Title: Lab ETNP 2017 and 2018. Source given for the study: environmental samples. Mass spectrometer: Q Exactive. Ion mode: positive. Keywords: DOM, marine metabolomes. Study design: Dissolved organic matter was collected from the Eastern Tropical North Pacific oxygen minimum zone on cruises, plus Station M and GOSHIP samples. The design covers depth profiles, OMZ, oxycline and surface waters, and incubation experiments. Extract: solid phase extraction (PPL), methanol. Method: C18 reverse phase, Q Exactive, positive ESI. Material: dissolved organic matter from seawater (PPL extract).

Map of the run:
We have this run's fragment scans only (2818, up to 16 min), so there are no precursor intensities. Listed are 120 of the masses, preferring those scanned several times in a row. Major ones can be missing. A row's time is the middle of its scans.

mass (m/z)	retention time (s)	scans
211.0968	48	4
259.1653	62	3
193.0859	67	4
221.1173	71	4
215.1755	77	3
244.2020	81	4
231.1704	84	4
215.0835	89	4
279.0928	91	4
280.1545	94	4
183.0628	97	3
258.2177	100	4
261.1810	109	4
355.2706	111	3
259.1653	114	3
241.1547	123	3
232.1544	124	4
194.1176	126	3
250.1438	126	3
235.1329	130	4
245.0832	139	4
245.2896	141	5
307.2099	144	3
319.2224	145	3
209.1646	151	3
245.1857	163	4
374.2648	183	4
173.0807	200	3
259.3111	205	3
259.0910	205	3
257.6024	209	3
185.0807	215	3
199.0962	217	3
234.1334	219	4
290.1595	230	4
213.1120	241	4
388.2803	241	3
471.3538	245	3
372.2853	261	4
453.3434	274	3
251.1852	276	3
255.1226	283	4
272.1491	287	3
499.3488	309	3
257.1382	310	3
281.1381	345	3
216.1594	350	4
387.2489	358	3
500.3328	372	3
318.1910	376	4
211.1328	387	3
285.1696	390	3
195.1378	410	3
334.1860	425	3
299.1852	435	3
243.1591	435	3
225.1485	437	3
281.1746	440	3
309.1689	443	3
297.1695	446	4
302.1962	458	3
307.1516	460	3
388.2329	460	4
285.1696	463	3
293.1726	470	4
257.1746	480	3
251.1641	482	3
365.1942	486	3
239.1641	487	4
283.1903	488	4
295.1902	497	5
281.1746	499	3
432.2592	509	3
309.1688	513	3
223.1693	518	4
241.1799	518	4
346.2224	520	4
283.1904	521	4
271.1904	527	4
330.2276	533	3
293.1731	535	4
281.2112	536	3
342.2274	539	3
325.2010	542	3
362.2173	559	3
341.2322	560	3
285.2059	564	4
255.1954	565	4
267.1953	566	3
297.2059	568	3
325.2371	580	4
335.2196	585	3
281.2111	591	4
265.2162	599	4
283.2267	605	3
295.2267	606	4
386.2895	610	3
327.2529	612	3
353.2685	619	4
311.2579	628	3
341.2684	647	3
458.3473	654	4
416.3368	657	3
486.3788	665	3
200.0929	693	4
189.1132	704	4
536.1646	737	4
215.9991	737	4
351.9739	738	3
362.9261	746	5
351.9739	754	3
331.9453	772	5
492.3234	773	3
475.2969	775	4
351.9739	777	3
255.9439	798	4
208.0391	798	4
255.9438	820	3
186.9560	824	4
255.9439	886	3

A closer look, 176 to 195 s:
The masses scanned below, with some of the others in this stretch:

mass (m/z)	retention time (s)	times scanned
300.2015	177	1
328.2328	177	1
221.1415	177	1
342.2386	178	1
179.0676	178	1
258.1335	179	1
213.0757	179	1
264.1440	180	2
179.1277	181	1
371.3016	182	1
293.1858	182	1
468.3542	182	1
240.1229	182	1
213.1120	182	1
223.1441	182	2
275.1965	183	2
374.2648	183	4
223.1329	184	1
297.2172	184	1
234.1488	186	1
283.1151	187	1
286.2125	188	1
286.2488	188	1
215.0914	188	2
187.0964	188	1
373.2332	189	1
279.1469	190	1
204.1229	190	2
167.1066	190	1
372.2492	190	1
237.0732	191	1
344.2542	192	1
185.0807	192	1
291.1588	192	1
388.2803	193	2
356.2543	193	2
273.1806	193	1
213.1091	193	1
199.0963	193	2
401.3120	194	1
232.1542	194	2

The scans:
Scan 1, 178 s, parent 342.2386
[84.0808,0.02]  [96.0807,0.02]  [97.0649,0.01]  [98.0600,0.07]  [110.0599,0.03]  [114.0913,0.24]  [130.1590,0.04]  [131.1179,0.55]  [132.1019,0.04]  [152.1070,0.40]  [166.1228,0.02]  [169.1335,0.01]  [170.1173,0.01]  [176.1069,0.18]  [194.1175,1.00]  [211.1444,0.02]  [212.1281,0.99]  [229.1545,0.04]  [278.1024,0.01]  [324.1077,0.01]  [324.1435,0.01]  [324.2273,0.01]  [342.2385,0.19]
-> Likely formula C17H31N3O4 ([M+H]+, ion C17H32N3O4+).
Annotated peaks: 342.2385 precursor; 212.1281 C11H18NO3+; 194.1175 C11H16NO2+; 176.1069 C11H14NO+; 152.1070 C9H14NO+; 131.1179 C6H15N2O+; 130.1590 C8H20N+; 114.0913 C6H12NO+; 98.0600 C5H8NO+

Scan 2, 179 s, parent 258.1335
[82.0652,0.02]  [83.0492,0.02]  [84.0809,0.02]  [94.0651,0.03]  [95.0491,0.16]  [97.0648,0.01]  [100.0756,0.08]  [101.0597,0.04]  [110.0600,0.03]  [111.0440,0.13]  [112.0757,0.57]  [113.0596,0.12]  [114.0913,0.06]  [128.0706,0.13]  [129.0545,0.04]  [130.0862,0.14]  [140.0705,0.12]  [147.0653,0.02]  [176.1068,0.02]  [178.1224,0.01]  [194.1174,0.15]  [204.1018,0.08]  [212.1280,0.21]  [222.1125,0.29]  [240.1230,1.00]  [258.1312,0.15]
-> Ion formula C12H20NO5+; adduct and structure open.
Annotated peaks: 258.1312 precursor; 240.1230 C12H18NO4+ (H2O lost); 222.1125 C12H16NO3+ (2 H2O lost); 212.1280 C11H18NO3+ (CH2O2 lost); 204.1018 C12H14NO2+ (3 H2O lost); 194.1174 C11H16NO2+ (CH2O2 + H2O lost); 140.0705 C7H10NO2+; 130.0862 C6H12NO2+; 129.0545 C6H9O3+; 128.0706 C6H10NO2+; 114.0913 C6H12NO+; 113.0596 C6H9O2+; 112.0757 C6H10NO+; 111.0440 C6H7O2+; 101.0597 C5H9O2+; 100.0756 C5H10NO+; 95.0491 C6H7O+

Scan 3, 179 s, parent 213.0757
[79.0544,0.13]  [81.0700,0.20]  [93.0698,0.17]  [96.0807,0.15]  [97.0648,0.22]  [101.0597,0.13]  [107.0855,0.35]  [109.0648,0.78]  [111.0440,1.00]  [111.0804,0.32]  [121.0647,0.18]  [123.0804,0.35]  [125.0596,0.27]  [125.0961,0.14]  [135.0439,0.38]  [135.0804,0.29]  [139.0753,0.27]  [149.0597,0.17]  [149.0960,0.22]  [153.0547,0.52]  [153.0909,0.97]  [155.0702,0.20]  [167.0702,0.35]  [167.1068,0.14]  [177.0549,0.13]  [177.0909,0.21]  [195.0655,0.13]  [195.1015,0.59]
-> Tentative composition C10H13O5+. The call may need more than this one scan.
Annotated peaks: 195.0655 C10H11O4+ (H2O lost); 177.0549 C10H9O3+ (2 H2O lost); 167.0702 C9H11O3+ (CH2O2 lost); 155.0702 C8H11O3+ (C2H2O2 lost); 153.0547 C8H9O3+ (C2H4O2 lost); 149.0597 C9H9O2+ (CH2O2 + H2O lost); 139.0753 C8H11O2+ (C2H2O3 lost); 135.0804 C9H11O+ (CH2O4 lost); 135.0439 C8H7O2+ (C2H6O3 lost); 125.0961 C8H13O+ (C2O4 lost); 125.0596 C7H9O2+ (C3H4O3 lost); 121.0647 C8H9O+ (C2H4O4 lost); 111.0804 C7H11O+; 111.0440 C6H7O2+; 109.0648 C7H9O+; 107.0855 C8H11+; 101.0597 C5H9O2+; 97.0648 C6H9O+; 93.0698 C7H9+; 81.0700 C6H9+; 79.0544 C6H7+

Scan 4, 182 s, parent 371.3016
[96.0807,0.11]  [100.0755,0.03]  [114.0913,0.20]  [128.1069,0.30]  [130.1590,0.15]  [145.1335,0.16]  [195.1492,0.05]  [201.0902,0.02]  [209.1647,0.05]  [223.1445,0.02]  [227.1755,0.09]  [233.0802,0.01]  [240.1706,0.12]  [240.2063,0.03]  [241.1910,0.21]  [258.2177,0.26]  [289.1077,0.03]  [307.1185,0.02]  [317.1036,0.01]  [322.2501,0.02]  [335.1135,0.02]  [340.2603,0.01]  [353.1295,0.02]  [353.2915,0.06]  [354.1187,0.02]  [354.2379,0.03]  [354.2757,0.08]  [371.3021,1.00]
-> Likely formula C19H38N4O3 ([M+H]+, ion C19H39N4O3+). Class: Carboxylic acids and derivatives.
Annotated peaks: 371.3021 precursor; 354.2757 C19H36N3O3+ (NH3 lost); 353.2915 C19H37N4O2+ (H2O lost); 340.2603 C18H34N3O3+ (CH5N lost); 258.2177 C13H28N3O2+; 241.1910 C13H25N2O2+; 240.2063 C13H26N3O+; 240.1706 C12H22N3O2+; 227.1755 C12H23N2O2+; 209.1647 C12H21N2O+; 201.0902 C13H13O2+; 195.1492 C11H19N2O+; 145.1335 C7H17N2O+; 130.1590 C8H20N+; 128.1069 C7H14NO+; 114.0913 C6H12NO+; 100.0755 C5H10NO+; 96.0807 C6H10N+

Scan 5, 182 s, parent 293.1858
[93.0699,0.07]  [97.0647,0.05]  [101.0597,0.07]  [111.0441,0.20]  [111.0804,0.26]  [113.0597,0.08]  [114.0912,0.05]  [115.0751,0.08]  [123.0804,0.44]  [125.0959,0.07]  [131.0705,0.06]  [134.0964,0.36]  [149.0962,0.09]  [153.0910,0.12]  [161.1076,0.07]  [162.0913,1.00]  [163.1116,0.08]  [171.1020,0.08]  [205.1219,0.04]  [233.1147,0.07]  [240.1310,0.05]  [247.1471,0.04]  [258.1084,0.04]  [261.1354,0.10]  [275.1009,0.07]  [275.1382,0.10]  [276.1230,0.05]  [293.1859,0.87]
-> Likely formula C16H24N2O3 ([M+H]+, ion C16H25N2O3+).
Annotated peaks: 293.1859 precursor; 261.1354 C15H19NO3+•; 205.1219 C13H17O2+ (C3H8N2O lost); 171.1020 C9H15O3+; 163.1116 C11H15O+; 162.0913 C10H12NO+; 161.1076 C10H13N2+; 153.0910 C9H13O2+; 149.0962 C10H13O+; 134.0964 C9H12N+; 131.0705 C6H11O3+; 125.0959 C8H13O+; 115.0751 C6H11O2+; 114.0912 C6H12NO+; 113.0597 C6H9O2+; 111.0804 C7H11O+; 111.0441 C6H7O2+; 101.0597 C5H9O2+; 97.0647 C6H9O+; 93.0699 C7H9+

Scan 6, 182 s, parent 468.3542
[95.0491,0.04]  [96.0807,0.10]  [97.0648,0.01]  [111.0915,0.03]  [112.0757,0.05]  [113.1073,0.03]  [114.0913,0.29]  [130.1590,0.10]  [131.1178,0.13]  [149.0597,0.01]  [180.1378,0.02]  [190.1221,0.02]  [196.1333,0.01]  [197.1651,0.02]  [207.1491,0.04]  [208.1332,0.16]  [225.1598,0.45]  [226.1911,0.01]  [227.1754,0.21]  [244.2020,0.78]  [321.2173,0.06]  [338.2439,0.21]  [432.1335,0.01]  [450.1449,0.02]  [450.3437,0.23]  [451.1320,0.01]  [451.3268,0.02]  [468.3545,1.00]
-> Ion formula C24H46N5O4+; adduct and structure open.
Annotated peaks: 468.3545 precursor; 450.3437 C24H44N5O3+ (H2O lost); 338.2439 C18H32N3O3+; 321.2173 C18H29N2O3+; 244.2020 C12H26N3O2+; 227.1754 C12H23N2O2+; 225.1598 C12H21N2O2+; 208.1332 C12H18NO2+; 207.1491 C12H19N2O+; 131.1178 C6H15N2O+; 130.1590 C8H20N+; 114.0913 C6H12NO+; 112.0757 C6H10NO+; 111.0915 C6H11N2+; 96.0807 C6H10N+; 95.0491 C6H7O+

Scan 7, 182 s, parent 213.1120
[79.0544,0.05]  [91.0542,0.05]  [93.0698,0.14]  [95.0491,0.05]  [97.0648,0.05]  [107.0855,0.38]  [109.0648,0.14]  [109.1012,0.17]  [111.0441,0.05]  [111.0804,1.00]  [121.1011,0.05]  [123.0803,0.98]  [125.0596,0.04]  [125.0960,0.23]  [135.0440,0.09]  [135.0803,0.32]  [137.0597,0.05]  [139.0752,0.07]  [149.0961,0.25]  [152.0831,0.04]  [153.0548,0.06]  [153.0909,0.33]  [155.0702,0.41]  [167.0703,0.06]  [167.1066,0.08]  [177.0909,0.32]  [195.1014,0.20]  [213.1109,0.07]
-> Ion formula C11H17O4+; adduct and structure open.
Annotated peaks: 213.1109 precursor; 195.1014 C11H15O3+ (H2O lost); 177.0909 C11H13O2+ (2 H2O lost); 167.1066 C10H15O2+ (CH2O2 lost); 167.0703 C9H11O3+ (C2H6O lost); 155.0702 C8H11O3+ (C3H6O lost); 153.0909 C9H13O2+ (C2H4O2 lost); 153.0548 C8H9O3+ (C3H8O lost); 149.0961 C10H13O+ (CH2O2 + H2O lost); 139.0752 C8H11O2+ (C3H6O2 lost); 137.0597 C8H9O2+ (C3H8O2 lost); 135.0803 C9H11O+ (C2H6O3 lost); 135.0440 C8H7O2+; 125.0960 C8H13O+ (C3H4O3 lost); 125.0596 C7H9O2+ (C4H8O2 lost); 111.0804 C7H11O+; 111.0441 C6H7O2+; 109.1012 C8H13+; 109.0648 C7H9O+; 107.0855 C8H11+; 97.0648 C6H9O+; 95.0491 C6H7O+; 93.0698 C7H9+; 91.0542 C7H7+; 79.0544 C6H7+

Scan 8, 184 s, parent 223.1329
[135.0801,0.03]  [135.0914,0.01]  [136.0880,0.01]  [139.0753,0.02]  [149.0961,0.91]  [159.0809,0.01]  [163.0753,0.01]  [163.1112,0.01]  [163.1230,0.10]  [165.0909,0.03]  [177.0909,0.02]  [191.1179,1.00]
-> Tentative composition C13H19O3+. This scan alone may not settle the call.

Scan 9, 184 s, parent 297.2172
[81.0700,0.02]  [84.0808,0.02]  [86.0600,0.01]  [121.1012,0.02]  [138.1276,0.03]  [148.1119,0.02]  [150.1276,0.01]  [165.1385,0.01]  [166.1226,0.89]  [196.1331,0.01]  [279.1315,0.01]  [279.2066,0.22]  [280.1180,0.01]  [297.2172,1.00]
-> Ion formula C16H29N2O3+; adduct and structure open.
Annotated peaks: 297.2172 precursor; 279.2066 C16H27N2O2+ (H2O lost); 166.1226 C10H16NO+

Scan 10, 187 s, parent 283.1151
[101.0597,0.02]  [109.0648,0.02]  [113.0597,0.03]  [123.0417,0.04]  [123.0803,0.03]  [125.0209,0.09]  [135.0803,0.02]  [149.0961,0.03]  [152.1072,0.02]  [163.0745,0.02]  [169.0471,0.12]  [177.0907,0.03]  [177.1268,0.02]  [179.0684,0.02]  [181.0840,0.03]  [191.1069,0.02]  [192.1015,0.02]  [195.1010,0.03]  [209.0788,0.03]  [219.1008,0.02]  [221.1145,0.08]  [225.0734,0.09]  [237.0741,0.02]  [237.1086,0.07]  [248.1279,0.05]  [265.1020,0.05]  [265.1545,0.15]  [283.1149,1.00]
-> Tentative composition C12H20NaO6+.
Annotated peaks: 283.1149 precursor; 237.0741 C10H14NaO5+ (C2H6O lost); 225.0734 C9H14NaO5+ (C3H6O lost); 221.1145 C11H18NaO3+ (CH2O3 lost); 209.0788 C9H14NaO4+ (C3H6O2 lost); 195.1010 C11H15O3+; 191.1069 C12H15O2+; 181.0840 C8H14NaO3+; 179.0684 C8H12NaO3+; 177.0907 C11H13O2+; 169.0471 C6H10NaO4+; 163.0745 C10H11O2+; 149.0961 C10H13O+; 135.0803 C9H11O+; 125.0209 C4H6NaO3+; 123.0417 C5H8NaO2+; 113.0597 C6H9O2+; 109.0648 C7H9O+; 101.0597 C5H9O2+

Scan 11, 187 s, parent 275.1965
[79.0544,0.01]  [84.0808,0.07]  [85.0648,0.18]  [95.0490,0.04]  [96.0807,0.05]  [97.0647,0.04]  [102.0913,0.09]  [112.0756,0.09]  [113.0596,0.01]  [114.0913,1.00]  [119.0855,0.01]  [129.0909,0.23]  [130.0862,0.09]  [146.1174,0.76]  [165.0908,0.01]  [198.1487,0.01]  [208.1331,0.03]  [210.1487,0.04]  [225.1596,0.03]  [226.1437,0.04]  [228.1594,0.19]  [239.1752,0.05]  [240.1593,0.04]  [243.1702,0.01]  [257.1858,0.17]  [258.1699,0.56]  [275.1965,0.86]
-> Ion formula C13H27N2O4+; adduct and structure open.
Annotated peaks: 275.1965 precursor; 258.1699 C13H24NO4+ (NH3 lost); 257.1858 C13H25N2O3+ (H2O lost); 239.1752 C13H23N2O2+ (2 H2O lost); 228.1594 C12H22NO3+ (CH5NO lost); 226.1437 C12H20NO3+; 146.1174 C7H16NO2+; 130.0862 C6H12NO2+; 129.0909 C7H13O2+; 114.0913 C6H12NO+; 112.0756 C6H10NO+; 102.0913 C5H12NO+; 96.0807 C6H10N+; 85.0648 C5H9O+; 84.0808 C5H10N+

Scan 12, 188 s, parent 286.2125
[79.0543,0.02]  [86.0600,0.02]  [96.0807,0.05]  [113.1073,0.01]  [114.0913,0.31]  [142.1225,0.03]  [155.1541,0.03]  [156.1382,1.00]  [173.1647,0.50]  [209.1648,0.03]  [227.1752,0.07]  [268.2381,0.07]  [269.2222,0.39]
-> Likely formula C14H27N3O3 ([M+H]+, ion C14H28N3O3+). This scan alone may not settle the call.
Annotated peaks: 227.1752 C12H23N2O2+ (C2H5NO lost); 173.1647 C9H21N2O+; 156.1382 C9H18NO+; 114.0913 C6H12NO+; 96.0807 C6H10N+
Ranked candidates for C14H27N3O3 [M+H]+: 0.15 CC(=O)NCCCCCCNC(=O)CCCCC(N)=O (in silico); 0.85 something else

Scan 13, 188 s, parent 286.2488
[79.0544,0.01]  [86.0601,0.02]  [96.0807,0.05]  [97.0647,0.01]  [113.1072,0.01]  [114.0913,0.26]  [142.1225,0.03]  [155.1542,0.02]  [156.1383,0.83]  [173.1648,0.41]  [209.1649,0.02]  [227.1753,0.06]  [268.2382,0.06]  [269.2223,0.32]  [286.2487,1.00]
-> Likely formula C15H31N3O2 ([M+H]+, ion C15H32N3O2+).
Annotated peaks: 286.2487 precursor; 269.2223 C15H29N2O2+ (NH3 lost); 268.2382 C15H30N3O+ (H2O lost); 227.1753 C12H23N2O2+ (C3H9N lost); 173.1648 C9H21N2O+; 156.1383 C9H18NO+; 114.0913 C6H12NO+; 96.0807 C6H10N+

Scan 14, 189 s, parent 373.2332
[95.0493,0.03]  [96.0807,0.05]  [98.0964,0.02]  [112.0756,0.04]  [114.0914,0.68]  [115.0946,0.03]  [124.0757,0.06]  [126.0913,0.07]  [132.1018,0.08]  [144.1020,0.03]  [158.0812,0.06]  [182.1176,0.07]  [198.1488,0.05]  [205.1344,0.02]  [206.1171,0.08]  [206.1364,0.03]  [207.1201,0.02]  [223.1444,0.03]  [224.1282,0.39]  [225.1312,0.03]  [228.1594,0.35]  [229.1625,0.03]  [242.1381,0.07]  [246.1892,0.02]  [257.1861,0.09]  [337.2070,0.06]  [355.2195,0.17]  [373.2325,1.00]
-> Likely formula C18H32N2O6 ([M+H]+, ion C18H33N2O6+).
Annotated peaks: 373.2325 precursor; 257.1861 C13H25N2O3+; 242.1381 C12H20NO4+; 228.1594 C12H22NO3+; 224.1282 C12H18NO3+; 223.1444 C12H19N2O2+; 198.1488 C11H20NO2+; 182.1176 C10H16NO2+; 158.0812 C7H12NO3+; 132.1018 C6H14NO2+; 126.0913 C7H12NO+; 124.0757 C7H10NO+; 114.0914 C6H12NO+; 112.0756 C6H10NO+; 96.0807 C6H10N+
Ranked candidates for C18H32N2O6 [M+H]+: 0.38 O=C(O)CCCCCNC(=O)CCCCC(=O)NCCCCCC(=O)O; 0.08 6-[2-(5-carboxypentylcarbamoyl)pentanoylamino]hexanoic acid, CCCC(C(=O)NCCCCCC(=O)O)C(=O)NCCCCCC(=O)O; 0.54 something else

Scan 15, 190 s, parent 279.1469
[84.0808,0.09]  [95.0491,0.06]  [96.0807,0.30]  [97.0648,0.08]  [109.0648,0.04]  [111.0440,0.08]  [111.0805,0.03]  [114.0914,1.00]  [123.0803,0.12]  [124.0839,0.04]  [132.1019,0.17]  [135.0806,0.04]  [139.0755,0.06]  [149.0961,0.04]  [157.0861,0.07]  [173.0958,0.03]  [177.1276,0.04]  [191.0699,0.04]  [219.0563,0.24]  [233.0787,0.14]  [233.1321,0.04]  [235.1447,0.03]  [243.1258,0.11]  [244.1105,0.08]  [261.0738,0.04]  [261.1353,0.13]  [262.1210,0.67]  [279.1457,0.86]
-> Tentative composition C12H24ClN2O3+.
Annotated peaks: 279.1457 precursor; 262.1210 C12H21ClNO3+ (NH3 lost); 244.1105 C12H19ClNO2+ (H2O + NH3 lost); 243.1258 C12H20ClN2O+ (2 H2O lost); 157.0861 C8H13O3+; 149.0961 C10H13O+; 139.0755 C8H11O2+; 135.0806 C9H11O+; 132.1019 C6H14NO2+; 114.0914 C6H12NO+; 111.0440 C6H7O2+; 109.0648 C7H9O+; 97.0648 C6H9O+; 96.0807 C6H10N+; 95.0491 C6H7O+; 84.0808 C5H10N+

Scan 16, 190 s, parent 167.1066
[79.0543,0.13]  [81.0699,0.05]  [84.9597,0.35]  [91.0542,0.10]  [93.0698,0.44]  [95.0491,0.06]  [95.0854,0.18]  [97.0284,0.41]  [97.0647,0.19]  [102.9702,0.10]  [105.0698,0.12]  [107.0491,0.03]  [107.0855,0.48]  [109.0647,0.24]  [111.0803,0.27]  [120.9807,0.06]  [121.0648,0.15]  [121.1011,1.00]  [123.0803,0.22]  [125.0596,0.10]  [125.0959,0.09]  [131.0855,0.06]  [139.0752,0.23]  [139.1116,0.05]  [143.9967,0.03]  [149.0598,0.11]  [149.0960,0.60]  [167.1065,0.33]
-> Ion formula C10H15O2+; adduct and structure open.
Annotated peaks: 167.1065 precursor; 149.0960 C10H13O+ (H2O lost); 139.1116 C9H15O+ (CO lost); 139.0752 C8H11O2+ (C2H4 lost); 131.0855 C10H11+ (2 H2O lost); 125.0959 C8H13O+ (C2H2O lost); 125.0596 C7H9O2+ (C3H6 lost); 121.0648 C8H9O+ (C2H6O lost); 111.0803 C7H11O+ (C3H4O lost); 109.0647 C7H9O+ (C3H6O lost); 107.0855 C8H11+ (C2H4O2 lost); 105.0698 C8H9+ (C2H6O2 lost); 97.0647 C6H9O+ (C4H6O lost); 97.0284 C5H5O2+ (C5H10 lost); 95.0854 C7H11+ (C3H4O2 lost); 95.0491 C6H7O+ (C4H8O lost); 93.0698 C7H9+ (C3H6O2 lost); 91.0542 C7H7+ (C3H8O2 lost); 81.0699 C6H9+ (C4H6O2 lost); 79.0543 C6H7+ (C4H8O2 lost)

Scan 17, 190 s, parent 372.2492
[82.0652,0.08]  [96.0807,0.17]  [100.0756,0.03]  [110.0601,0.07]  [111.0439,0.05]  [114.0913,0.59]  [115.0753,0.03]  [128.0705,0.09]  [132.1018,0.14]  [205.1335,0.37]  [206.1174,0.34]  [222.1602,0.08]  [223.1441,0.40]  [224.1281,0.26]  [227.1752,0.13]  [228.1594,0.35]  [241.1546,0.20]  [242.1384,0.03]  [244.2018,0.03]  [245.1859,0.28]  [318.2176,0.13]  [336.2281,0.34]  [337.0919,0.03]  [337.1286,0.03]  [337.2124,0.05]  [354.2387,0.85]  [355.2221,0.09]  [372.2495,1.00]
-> Likely formula C18H33N3O5 ([M+H]+, ion C18H34N3O5+).
Annotated peaks: 372.2495 precursor; 355.2221 C18H31N2O5+ (NH3 lost); 354.2387 C18H32N3O4+ (H2O lost); 337.2124 C18H29N2O4+ (H2O + NH3 lost); 336.2281 C18H30N3O3+ (2 H2O lost); 318.2176 C18H28N3O2+ (3 H2O lost); 245.1859 C12H25N2O3+; 241.1546 C12H21N2O3+; 228.1594 C12H22NO3+; 227.1752 C12H23N2O2+; 224.1281 C12H18NO3+; 223.1441 C12H19N2O2+; 222.1602 C12H20N3O+; 132.1018 C6H14NO2+; 128.0705 C6H10NO2+; 114.0913 C6H12NO+; 111.0439 C6H7O2+; 110.0601 C6H8NO+; 96.0807 C6H10N+; 82.0652 C5H8N+

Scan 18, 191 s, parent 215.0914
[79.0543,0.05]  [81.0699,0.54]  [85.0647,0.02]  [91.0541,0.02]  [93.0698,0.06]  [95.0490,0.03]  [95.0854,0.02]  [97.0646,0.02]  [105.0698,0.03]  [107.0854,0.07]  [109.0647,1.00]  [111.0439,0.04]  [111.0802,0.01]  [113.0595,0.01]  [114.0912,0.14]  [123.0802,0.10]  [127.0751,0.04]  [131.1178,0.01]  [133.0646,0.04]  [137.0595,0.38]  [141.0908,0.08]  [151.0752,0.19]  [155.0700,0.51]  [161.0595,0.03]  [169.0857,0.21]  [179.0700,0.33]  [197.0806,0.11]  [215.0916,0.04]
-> Ion formula C10H15O5+; adduct and structure open.
Annotated peaks: 215.0916 precursor; 197.0806 C10H13O4+ (H2O lost); 179.0700 C10H11O3+ (2 H2O lost); 169.0857 C9H13O3+ (CH2O2 lost); 155.0700 C8H11O3+ (C2H4O2 lost); 151.0752 C9H11O2+ (CH2O2 + H2O lost); 141.0908 C8H13O2+ (C2H2O3 lost); 137.0595 C8H9O2+ (C2H6O3 lost); 127.0751 C7H11O2+ (C3H4O3 lost); 109.0647 C7H9O+; 107.0854 C8H11+; 93.0698 C7H9+; 81.0699 C6H9+; 79.0543 C6H7+

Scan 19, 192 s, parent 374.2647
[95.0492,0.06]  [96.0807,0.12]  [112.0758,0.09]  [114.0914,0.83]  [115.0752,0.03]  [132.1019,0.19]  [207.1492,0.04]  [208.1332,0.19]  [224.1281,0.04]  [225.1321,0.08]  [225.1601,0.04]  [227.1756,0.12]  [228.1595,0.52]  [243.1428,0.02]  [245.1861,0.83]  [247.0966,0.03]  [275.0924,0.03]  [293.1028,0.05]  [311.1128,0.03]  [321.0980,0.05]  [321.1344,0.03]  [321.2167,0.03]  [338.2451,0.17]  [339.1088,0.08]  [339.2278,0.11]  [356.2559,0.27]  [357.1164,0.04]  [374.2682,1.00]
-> Candidate ion formulas, none certain: C18H36N3O5+, score 0.58. Top candidate: [M+H]+ of C18H35N3O5. If C18H36N3O5+: assigned product ions: 339.2278 C18H31N2O4+, 245.1861 C12H25N2O3+, 228.1595 C12H22NO3+, 227.1756 C12H23N2O2+, 225.1601 C12H21N2O2+, 132.1019 C6H14NO2+, 114.0914 C6H12NO+, 112.0758 C6H10NO+, 96.0807 C6H10N+, 95.0492 C6H7O+. Mass differences fit H2O + NH3 to 339.2278.

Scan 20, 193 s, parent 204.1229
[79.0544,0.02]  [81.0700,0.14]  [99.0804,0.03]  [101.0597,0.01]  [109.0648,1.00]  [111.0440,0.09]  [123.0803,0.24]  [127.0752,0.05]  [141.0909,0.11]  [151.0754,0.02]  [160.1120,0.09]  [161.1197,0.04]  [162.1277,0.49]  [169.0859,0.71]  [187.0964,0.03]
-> Likely formula C9H14O4 ([M+NH4]+, ion C9H18NO4+). Class: Lactones.
Annotated peaks: 169.0859 C9H13O3+ (H2O + NH3 lost); 141.0909 C8H13O2+ (CH5NO2 lost); 127.0752 C7H11O2+ (C2H7NO2 lost); 111.0440 C6H7O2+; 109.0648 C7H9O+; 81.0700 C6H9+
Ranked candidates for C9H14O4 [M+NH4]+: 0.06 3-(2,2-dimethyl-5-oxooxolan-3-yl)propanoic acid, CC1(C)OC(=O)CC1CCC(=O)O; 0.04 3-hydroxy-5,5-dimethyl-3-(2-oxopropyl)oxolan-2-one, CC(=O)CC1(O)CC(C)(C)OC1=O; 0.90 something else

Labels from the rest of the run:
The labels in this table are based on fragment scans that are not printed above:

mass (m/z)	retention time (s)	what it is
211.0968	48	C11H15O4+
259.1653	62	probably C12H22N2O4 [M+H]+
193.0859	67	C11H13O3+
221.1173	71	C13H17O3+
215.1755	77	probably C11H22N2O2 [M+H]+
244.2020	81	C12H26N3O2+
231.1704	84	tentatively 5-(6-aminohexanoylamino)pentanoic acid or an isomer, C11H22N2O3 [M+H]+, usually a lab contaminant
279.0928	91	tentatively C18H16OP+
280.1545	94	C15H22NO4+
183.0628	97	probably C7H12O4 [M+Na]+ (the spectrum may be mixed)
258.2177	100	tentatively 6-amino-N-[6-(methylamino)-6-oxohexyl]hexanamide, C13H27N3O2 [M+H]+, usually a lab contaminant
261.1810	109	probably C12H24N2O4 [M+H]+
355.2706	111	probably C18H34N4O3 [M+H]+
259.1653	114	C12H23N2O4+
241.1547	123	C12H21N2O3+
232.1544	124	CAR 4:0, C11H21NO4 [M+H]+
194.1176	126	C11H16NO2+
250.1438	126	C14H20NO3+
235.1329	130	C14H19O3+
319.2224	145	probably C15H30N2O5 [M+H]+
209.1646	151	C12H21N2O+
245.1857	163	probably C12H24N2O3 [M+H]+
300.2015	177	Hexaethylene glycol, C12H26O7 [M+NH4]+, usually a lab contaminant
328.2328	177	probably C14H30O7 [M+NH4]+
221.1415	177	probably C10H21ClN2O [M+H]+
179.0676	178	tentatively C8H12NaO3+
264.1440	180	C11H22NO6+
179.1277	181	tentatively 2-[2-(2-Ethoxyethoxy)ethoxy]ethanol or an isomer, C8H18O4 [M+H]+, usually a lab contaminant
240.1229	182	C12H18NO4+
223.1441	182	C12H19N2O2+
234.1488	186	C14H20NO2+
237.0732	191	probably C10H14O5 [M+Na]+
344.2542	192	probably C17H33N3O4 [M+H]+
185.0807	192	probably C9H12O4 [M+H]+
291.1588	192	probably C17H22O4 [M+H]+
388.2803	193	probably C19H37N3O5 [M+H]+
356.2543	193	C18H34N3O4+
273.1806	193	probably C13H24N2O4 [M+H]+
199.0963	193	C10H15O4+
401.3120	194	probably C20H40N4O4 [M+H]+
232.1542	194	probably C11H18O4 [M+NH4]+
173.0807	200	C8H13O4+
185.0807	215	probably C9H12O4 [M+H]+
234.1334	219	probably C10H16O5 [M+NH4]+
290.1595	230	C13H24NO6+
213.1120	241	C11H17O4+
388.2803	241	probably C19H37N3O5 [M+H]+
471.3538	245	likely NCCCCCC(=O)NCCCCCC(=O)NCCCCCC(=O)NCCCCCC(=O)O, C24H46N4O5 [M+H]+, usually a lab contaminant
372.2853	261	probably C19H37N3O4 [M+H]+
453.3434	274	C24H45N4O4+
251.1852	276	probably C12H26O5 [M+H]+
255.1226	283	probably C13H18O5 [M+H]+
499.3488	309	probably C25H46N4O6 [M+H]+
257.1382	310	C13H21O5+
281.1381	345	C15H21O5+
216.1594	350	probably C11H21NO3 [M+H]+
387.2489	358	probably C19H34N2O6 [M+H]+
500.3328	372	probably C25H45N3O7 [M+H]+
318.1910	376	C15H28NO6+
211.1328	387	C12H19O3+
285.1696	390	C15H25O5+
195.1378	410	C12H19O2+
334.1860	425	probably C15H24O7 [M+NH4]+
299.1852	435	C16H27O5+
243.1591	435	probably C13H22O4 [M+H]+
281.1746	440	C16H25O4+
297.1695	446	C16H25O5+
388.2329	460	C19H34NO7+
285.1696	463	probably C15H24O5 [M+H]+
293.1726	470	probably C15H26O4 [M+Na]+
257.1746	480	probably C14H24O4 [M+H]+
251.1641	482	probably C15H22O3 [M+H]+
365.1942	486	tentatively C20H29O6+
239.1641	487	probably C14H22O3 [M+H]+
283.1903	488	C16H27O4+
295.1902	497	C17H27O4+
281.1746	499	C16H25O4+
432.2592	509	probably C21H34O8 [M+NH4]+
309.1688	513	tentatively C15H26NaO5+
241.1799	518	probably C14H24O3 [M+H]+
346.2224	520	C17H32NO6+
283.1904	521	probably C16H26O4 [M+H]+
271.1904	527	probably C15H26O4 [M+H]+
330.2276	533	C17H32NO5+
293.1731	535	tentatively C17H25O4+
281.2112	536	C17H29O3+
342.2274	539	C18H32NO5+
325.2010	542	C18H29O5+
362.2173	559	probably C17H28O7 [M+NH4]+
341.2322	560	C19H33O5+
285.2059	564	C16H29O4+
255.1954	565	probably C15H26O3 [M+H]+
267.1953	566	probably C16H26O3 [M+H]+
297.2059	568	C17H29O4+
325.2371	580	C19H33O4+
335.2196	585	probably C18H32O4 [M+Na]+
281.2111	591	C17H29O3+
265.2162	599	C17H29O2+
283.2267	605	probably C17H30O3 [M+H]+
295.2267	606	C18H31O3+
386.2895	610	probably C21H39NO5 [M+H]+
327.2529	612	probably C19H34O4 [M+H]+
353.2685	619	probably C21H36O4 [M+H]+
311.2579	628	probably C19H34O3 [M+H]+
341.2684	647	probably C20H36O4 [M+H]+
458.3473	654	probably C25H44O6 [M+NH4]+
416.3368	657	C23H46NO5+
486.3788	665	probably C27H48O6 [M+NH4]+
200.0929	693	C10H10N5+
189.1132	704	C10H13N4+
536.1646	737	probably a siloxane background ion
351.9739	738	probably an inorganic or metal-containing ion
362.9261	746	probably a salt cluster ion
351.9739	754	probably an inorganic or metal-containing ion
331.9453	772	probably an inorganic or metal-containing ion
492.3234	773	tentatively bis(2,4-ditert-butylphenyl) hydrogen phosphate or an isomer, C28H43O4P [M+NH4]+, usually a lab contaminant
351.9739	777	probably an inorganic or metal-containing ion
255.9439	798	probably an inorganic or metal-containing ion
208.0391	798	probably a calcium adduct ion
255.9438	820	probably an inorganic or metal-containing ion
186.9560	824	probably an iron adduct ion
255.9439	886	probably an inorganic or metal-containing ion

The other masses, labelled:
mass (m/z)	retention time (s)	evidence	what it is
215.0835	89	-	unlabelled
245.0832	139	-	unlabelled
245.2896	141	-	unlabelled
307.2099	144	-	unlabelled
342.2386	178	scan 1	probably C17H31N3O4 [M+H]+
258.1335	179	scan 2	C12H20NO5+
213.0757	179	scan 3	tentatively C10H13O5+
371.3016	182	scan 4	probably C19H38N4O3 [M+H]+
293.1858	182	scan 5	probably C16H24N2O3 [M+H]+
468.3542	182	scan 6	C24H46N5O4+
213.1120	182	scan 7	C11H17O4+
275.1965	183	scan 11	C13H27N2O4+
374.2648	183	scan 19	unlabelled
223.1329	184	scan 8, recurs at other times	tentatively C13H19O3+ (perhaps background, or a peak's tail)
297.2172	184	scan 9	C16H29N2O3+
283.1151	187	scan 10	tentatively C12H20NaO6+
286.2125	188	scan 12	probably C14H27N3O3 [M+H]+
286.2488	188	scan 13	probably C15H31N3O2 [M+H]+
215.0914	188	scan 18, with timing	probably [M+H]+ of the molecule that gives 237.0732 (C10H14O5)
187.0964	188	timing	probably [M+H]+ of the molecule that gives 204.1229 (C9H14O4)
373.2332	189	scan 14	probably C18H32N2O6 [M+H]+
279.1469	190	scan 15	tentatively C12H24ClN2O3+
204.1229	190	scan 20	probably C9H14O4 [M+NH4]+
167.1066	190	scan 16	C10H15O2+
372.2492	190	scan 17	probably C18H33N3O5 [M+H]+
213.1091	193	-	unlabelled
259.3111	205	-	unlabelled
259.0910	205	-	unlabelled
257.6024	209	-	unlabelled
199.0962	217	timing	probably [M+H-H2O]+ of the molecule that gives 234.1334 (C10H16O5)
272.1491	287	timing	probably [M+NH4]+ of the molecule that gives 255.1226 (C13H18O5)
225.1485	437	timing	probably [M+H-H2O]+ of the molecule that gives 243.1591 (C13H22O4)
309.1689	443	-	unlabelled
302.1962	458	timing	probably [M+NH4]+ of the molecule that gives 285.1696 (C15H24O5)
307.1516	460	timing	probably [M+Na]+ of the molecule that gives 285.1696 (C15H24O5)
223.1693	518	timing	probably [M+H-H2O]+ of the molecule that gives 241.1799 (C14H24O3)
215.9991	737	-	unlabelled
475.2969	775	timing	probably [M+H]+ of the molecule that gives 492.3234 (C28H43O4P), usually a lab contaminant

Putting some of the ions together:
- At 190 s, 2 masses probably come from one molecule, C9H14O4: 204.1229 [M+NH4]+ and 187.0964 [M+H]+.
- At 191 s, 2 masses probably come from one molecule, C10H14O5: 237.0732 [M+Na]+ and 215.0914 [M+H]+.
- At 219 s, 2 masses probably come from one molecule, C10H16O5: 234.1334 [M+NH4]+ and 199.0962 [M+H-H2O]+.
- At 283 s, 2 masses probably come from one molecule, C13H18O5: 255.1226 [M+H]+ and 272.1491 [M+NH4]+.
- At 435 s, 2 masses probably come from one molecule, C13H22O4: 243.1591 [M+H]+ and 225.1485 [M+H-H2O]+.
- At 463 s, 3 masses probably come from one molecule, C15H24O5: 285.1696 [M+H]+, 307.1516 [M+Na]+ and 302.1962 [M+NH4]+.
- At 518 s, 2 masses probably come from one molecule, C14H24O3: 241.1799 [M+H]+ and 223.1693 [M+H-H2O]+.
- At 773 s, 2 masses probably come from one molecule, tentatively bis(2,4-ditert-butylphenyl) hydrogen phosphate or an isomer (C28H43O4P), usually a lab contaminant: 492.3234 [M+NH4]+ and 475.2969 [M+H]+.